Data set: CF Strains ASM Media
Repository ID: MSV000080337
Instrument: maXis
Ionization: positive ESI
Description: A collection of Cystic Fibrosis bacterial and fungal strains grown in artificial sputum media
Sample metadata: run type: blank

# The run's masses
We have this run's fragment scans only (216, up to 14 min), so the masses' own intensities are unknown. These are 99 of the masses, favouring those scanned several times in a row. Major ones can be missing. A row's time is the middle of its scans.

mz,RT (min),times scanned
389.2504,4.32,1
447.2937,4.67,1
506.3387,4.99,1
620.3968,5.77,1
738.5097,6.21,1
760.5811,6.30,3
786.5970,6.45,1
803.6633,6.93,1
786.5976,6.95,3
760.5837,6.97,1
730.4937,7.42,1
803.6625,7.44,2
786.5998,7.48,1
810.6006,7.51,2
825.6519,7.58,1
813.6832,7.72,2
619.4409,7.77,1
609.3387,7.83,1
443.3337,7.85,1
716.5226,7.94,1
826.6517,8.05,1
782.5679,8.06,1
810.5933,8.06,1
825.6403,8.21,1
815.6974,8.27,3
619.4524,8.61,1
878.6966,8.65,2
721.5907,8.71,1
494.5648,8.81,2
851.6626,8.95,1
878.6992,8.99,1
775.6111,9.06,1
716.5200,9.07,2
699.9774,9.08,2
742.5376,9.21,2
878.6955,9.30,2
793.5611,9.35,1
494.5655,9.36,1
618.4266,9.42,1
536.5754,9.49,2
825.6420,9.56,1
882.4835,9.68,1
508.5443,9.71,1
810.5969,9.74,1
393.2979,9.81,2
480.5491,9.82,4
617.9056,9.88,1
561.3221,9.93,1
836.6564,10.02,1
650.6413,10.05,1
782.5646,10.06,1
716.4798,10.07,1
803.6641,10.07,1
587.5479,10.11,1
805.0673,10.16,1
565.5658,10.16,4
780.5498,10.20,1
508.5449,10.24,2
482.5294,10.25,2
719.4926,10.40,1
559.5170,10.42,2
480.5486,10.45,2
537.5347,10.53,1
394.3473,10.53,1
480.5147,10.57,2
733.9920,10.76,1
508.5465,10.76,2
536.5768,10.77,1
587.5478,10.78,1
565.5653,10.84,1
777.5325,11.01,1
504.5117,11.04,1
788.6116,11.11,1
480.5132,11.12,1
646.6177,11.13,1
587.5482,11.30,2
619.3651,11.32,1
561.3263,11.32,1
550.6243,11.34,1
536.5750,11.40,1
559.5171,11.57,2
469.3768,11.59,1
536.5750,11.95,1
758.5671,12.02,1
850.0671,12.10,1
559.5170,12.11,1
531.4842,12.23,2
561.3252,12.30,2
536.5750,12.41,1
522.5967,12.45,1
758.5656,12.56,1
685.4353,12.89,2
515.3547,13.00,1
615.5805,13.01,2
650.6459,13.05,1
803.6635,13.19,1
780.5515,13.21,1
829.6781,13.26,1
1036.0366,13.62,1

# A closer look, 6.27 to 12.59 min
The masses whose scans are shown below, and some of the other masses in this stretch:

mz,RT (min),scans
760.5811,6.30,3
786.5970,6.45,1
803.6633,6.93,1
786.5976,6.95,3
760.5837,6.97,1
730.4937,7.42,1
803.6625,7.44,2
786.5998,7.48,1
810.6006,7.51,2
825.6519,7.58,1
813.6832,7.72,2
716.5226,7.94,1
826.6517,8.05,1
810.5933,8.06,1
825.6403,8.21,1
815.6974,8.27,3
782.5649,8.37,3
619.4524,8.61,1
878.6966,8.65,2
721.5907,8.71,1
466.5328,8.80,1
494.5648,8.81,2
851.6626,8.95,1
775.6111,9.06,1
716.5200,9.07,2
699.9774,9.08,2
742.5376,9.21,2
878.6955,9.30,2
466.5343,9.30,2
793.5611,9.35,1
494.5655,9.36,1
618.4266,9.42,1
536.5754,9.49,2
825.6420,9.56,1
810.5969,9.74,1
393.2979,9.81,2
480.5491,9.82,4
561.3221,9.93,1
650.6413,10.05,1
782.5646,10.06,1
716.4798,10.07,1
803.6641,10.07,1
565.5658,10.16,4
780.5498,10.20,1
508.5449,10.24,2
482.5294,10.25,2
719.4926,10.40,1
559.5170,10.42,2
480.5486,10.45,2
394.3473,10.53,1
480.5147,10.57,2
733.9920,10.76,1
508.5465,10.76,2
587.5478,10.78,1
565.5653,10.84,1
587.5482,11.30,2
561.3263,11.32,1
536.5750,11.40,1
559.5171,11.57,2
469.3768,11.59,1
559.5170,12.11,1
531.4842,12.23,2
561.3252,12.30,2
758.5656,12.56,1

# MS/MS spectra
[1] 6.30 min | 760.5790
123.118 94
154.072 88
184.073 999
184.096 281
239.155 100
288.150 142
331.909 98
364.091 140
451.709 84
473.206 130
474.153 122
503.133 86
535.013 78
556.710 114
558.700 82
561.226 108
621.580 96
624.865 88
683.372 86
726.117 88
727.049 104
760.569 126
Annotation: Tentatively the lipid PC 34:1 (C42H82NO8P, [M+H]+). A better scan would help confirm this.

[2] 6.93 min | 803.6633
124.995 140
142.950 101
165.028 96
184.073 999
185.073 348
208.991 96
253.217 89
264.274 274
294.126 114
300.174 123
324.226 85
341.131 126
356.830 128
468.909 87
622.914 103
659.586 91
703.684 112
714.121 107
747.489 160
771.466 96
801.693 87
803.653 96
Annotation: Tentatively the lipid SM 40:1;O3 (C45H91N2O7P, [M+H]+).

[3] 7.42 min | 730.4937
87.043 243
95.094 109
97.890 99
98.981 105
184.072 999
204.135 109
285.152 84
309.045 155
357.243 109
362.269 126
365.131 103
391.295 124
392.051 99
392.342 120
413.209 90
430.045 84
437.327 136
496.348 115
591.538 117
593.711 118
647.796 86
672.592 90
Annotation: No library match. Candidate ion formulas, none certain: C39H72NO9S+, score 0.09. Low-mass fragments fit 87.043 C4H7O2+.

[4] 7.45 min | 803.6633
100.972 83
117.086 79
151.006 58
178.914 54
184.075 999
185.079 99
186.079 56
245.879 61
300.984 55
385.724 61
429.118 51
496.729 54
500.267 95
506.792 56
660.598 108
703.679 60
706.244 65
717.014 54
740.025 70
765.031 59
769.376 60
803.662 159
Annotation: Tentative composition C45H92N2O7P+.

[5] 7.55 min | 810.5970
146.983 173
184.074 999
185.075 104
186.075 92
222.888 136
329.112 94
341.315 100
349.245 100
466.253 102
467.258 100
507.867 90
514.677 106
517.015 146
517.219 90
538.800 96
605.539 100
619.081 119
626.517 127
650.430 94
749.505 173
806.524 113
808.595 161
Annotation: Likely the lipid PC 38:4 (C46H84NO8P, [M+H]+).

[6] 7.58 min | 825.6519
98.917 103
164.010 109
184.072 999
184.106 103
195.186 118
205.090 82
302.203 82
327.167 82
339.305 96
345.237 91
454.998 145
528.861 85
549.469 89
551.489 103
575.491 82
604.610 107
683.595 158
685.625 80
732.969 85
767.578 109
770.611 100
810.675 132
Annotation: Tentative composition C45H91N2NaO7P+. This ion alone may not settle the call.

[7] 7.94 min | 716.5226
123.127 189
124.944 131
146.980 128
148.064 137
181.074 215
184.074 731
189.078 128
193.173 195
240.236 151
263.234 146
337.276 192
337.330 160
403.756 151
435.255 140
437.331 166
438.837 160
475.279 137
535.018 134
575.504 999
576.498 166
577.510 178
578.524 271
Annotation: The ion is C39H75NO8P+. Class: Glycerophospholipids.

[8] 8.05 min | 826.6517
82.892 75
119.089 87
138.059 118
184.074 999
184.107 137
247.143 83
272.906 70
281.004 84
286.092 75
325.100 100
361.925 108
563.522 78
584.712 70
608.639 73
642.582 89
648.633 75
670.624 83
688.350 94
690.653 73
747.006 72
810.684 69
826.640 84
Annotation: Tentatively the lipid SM 42:4;O3 (C47H89N2O7P, [M+H]+). The selected precursor is its M+1 isotope peak.

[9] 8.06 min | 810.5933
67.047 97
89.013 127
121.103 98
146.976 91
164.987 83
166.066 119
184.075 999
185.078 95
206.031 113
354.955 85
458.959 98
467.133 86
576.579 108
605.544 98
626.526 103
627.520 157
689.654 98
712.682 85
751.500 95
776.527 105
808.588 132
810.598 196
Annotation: Tentative composition C44H86NNaO8P+. This ion alone may not settle the call.

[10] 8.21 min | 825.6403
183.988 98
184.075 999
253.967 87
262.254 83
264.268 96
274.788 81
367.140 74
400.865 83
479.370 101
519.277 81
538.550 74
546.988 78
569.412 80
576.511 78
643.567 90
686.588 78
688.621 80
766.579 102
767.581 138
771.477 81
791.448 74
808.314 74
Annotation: Tentative composition C45H91N2NaO7P+. This ion alone may not settle the call.

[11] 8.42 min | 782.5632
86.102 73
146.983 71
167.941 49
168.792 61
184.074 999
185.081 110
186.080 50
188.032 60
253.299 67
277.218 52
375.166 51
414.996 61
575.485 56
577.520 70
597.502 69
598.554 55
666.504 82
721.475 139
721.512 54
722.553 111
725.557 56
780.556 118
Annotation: Tentative composition C42H82NNaO8P+. Class: Glycerophospholipids.

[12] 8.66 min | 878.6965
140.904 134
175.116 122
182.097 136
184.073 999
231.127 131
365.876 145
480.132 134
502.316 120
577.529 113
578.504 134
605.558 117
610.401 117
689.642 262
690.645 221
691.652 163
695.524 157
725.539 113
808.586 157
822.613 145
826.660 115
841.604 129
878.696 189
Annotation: ether phosphatidylcholine; PC O-44:5; C52H96NO7P; [M+H]+.

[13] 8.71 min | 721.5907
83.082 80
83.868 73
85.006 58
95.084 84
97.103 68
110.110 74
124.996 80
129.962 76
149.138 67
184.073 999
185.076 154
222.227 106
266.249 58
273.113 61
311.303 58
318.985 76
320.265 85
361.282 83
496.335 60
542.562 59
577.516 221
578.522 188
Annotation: Tentative composition C39H82N2O7P+. A better scan would help confirm this.

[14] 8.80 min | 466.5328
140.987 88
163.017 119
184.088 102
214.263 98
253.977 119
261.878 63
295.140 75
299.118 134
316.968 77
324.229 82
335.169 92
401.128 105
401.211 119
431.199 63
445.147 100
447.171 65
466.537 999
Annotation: Tentative composition C32H68N+. A better scan would help confirm this.

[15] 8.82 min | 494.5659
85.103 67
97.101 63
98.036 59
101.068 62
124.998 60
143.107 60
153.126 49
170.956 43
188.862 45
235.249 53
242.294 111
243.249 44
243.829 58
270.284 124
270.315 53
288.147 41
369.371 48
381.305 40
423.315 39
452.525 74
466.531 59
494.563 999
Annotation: Tentative composition C34H72N+.

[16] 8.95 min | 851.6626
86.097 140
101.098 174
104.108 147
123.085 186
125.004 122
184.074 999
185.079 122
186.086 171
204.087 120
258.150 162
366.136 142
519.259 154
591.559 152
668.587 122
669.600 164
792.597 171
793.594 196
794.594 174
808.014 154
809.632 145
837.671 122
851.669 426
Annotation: Likely the lipid SM 44:5;O3 (C49H91N2O7P, [M+H]+).

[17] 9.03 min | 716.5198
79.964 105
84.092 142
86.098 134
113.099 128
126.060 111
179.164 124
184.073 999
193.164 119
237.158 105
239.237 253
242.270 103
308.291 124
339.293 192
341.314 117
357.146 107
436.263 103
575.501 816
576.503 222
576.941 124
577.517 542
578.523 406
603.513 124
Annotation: The ion is C39H75NO8P+. Class: Glycerophospholipids.

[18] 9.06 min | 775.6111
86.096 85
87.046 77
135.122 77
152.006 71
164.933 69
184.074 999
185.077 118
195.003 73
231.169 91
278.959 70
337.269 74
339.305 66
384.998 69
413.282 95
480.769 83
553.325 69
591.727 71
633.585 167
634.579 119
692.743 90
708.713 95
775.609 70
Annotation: Tentatively the lipid SM 41:5;O2 (C46H85N2O6P, [M+H-H2O]+).

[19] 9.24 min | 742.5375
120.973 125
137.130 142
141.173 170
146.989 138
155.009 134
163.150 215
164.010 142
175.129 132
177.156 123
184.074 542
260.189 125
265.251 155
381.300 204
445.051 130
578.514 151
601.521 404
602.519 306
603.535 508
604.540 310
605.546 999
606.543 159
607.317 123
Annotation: Tentative composition C41H77NO8P+. Class: Glycerophospholipids.

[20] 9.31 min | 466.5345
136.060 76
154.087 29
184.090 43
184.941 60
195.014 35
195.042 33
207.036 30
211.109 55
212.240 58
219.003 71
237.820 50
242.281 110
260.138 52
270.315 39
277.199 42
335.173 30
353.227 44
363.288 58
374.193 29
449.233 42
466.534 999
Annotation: Tentative composition C32H68N+. A better scan would help confirm this.

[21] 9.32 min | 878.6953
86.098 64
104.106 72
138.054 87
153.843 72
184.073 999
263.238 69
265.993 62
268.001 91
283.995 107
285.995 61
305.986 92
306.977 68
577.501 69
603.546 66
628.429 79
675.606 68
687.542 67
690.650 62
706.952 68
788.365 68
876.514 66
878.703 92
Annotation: Tentatively the lipid PC O-44:5 (C52H96NO7P, [M+H]+).

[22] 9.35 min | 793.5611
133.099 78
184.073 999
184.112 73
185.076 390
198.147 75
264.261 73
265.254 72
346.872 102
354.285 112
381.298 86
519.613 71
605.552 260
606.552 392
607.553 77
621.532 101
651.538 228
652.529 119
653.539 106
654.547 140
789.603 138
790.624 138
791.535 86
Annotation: Tentative composition C45H79NO8P+. The selected precursor is its M+1 isotope peak.

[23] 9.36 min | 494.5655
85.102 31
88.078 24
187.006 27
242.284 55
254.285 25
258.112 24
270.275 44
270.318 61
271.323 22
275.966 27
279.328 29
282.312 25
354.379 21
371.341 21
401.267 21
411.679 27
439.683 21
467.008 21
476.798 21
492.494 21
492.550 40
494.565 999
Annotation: Tentative composition C34H72N+.

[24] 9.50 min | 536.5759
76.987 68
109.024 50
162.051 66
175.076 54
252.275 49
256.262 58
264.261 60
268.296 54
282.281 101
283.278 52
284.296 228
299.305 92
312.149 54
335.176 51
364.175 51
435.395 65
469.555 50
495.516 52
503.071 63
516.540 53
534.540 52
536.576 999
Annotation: Tentative composition C36H74NO+.

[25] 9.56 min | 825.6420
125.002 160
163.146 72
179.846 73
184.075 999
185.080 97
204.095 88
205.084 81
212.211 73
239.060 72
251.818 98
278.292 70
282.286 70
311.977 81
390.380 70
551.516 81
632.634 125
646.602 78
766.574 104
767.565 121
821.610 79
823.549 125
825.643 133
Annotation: Tentative composition C47H90N2O7P+. A better scan would help confirm this.

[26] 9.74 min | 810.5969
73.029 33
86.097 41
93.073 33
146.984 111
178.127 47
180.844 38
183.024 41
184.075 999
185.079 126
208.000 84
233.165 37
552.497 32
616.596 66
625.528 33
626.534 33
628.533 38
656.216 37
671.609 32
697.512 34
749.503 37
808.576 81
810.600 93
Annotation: Likely formula C46H84NO8P ([M+H]+, ion C46H85NO8P+). Class: Glycerophospholipids.

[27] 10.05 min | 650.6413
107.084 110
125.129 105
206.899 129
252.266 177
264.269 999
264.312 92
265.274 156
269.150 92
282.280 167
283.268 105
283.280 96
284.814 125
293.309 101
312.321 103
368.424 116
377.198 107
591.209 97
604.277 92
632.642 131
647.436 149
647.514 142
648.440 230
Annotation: [M+H]+ of Cer 18:1;O2/24:0, C42H83NO3 (rule-based lipid annotation).

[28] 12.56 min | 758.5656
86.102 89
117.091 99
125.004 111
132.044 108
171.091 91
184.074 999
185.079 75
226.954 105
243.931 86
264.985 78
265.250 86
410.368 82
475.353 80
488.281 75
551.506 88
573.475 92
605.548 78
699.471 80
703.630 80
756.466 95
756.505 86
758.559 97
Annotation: phosphatidylcholine; PC 34:2; C42H80NO8P; [M+H]+.

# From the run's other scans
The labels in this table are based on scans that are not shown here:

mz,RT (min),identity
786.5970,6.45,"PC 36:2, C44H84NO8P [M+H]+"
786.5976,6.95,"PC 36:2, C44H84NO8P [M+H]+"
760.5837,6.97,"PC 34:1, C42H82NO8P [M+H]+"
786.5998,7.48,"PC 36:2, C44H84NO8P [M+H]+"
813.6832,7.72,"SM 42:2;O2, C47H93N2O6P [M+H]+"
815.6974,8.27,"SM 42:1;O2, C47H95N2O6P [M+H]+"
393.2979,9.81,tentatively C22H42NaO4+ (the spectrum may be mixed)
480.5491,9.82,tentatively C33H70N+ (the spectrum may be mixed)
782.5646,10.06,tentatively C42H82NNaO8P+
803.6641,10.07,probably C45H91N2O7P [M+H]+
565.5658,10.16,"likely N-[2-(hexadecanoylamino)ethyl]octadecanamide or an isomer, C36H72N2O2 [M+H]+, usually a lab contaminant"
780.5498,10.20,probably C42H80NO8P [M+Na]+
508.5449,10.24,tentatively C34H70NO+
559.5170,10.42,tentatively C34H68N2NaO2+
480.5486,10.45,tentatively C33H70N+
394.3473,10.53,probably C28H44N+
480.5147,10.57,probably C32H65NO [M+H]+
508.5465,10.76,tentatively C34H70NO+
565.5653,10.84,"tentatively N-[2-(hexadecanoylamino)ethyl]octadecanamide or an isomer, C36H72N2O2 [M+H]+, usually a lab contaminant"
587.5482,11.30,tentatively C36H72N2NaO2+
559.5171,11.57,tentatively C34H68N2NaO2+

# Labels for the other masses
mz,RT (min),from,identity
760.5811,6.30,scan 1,"tentatively PC 34:1, C42H82NO8P [M+H]+"
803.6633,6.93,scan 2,"tentatively SM 40:1;O3, C45H91N2O7P [M+H]+"
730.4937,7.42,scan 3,not assigned
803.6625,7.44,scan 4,tentatively C45H92N2O7P+
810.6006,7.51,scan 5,"likely PC 38:4, C46H84NO8P [M+H]+"
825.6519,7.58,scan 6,tentatively C45H91N2NaO7P+
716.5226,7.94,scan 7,C39H75NO8P+
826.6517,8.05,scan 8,perhaps an isotope peak of C47H90N2O7P+
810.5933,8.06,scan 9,tentatively C44H86NNaO8P+
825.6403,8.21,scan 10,tentatively C45H91N2NaO7P+
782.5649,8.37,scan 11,tentatively C42H82NNaO8P+
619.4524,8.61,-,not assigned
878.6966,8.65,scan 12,"PC O-44:5, C52H96NO7P [M+H]+"
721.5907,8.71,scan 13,tentatively C39H82N2O7P+
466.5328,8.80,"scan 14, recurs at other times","tentatively C32H68N+ (perhaps background, or a peak's tail)"
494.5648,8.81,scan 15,tentatively C34H72N+
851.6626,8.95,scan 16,"likely SM 44:5;O3, C49H91N2O7P [M+H]+"
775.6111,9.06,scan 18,"tentatively SM 41:5;O2, C46H85N2O6P [M+H-H2O]+"
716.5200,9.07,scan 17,C39H75NO8P+
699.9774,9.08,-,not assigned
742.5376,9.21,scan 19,tentatively C41H77NO8P+
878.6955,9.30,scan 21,"tentatively PC O-44:5, C52H96NO7P [M+H]+"
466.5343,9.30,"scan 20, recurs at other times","tentatively C32H68N+ (perhaps background, or a peak's tail)"
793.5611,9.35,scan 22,perhaps an isotope peak of C45H79NO8P+
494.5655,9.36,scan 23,tentatively C34H72N+
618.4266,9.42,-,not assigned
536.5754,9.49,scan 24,tentatively C36H74NO+
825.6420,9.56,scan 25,tentatively C47H90N2O7P+
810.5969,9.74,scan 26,probably C46H84NO8P [M+H]+
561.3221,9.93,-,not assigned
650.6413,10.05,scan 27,"Cer 18:1;O2/24:0, C42H83NO3 [M+H]+"
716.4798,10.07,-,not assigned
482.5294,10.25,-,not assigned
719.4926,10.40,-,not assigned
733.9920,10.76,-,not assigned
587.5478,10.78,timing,"probably [M+Na]+ of the molecule that gives 565.5653 (tentatively N-[2-(hexadecanoylamino)ethyl]octadecanamide or an isomer), usually a lab contaminant"
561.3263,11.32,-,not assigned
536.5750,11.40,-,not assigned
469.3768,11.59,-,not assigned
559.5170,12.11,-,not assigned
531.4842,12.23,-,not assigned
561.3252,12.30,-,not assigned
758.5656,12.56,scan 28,"PC 34:2, C42H80NO8P [M+H]+"

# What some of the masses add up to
- At 10.84 min, 2 masses probably come from one molecule, tentatively N-[2-(hexadecanoylamino)ethyl]octadecanamide or an isomer (C36H72N2O2), usually a lab contaminant: 565.5653 [M+H]+ and 587.5478 [M+Na]+.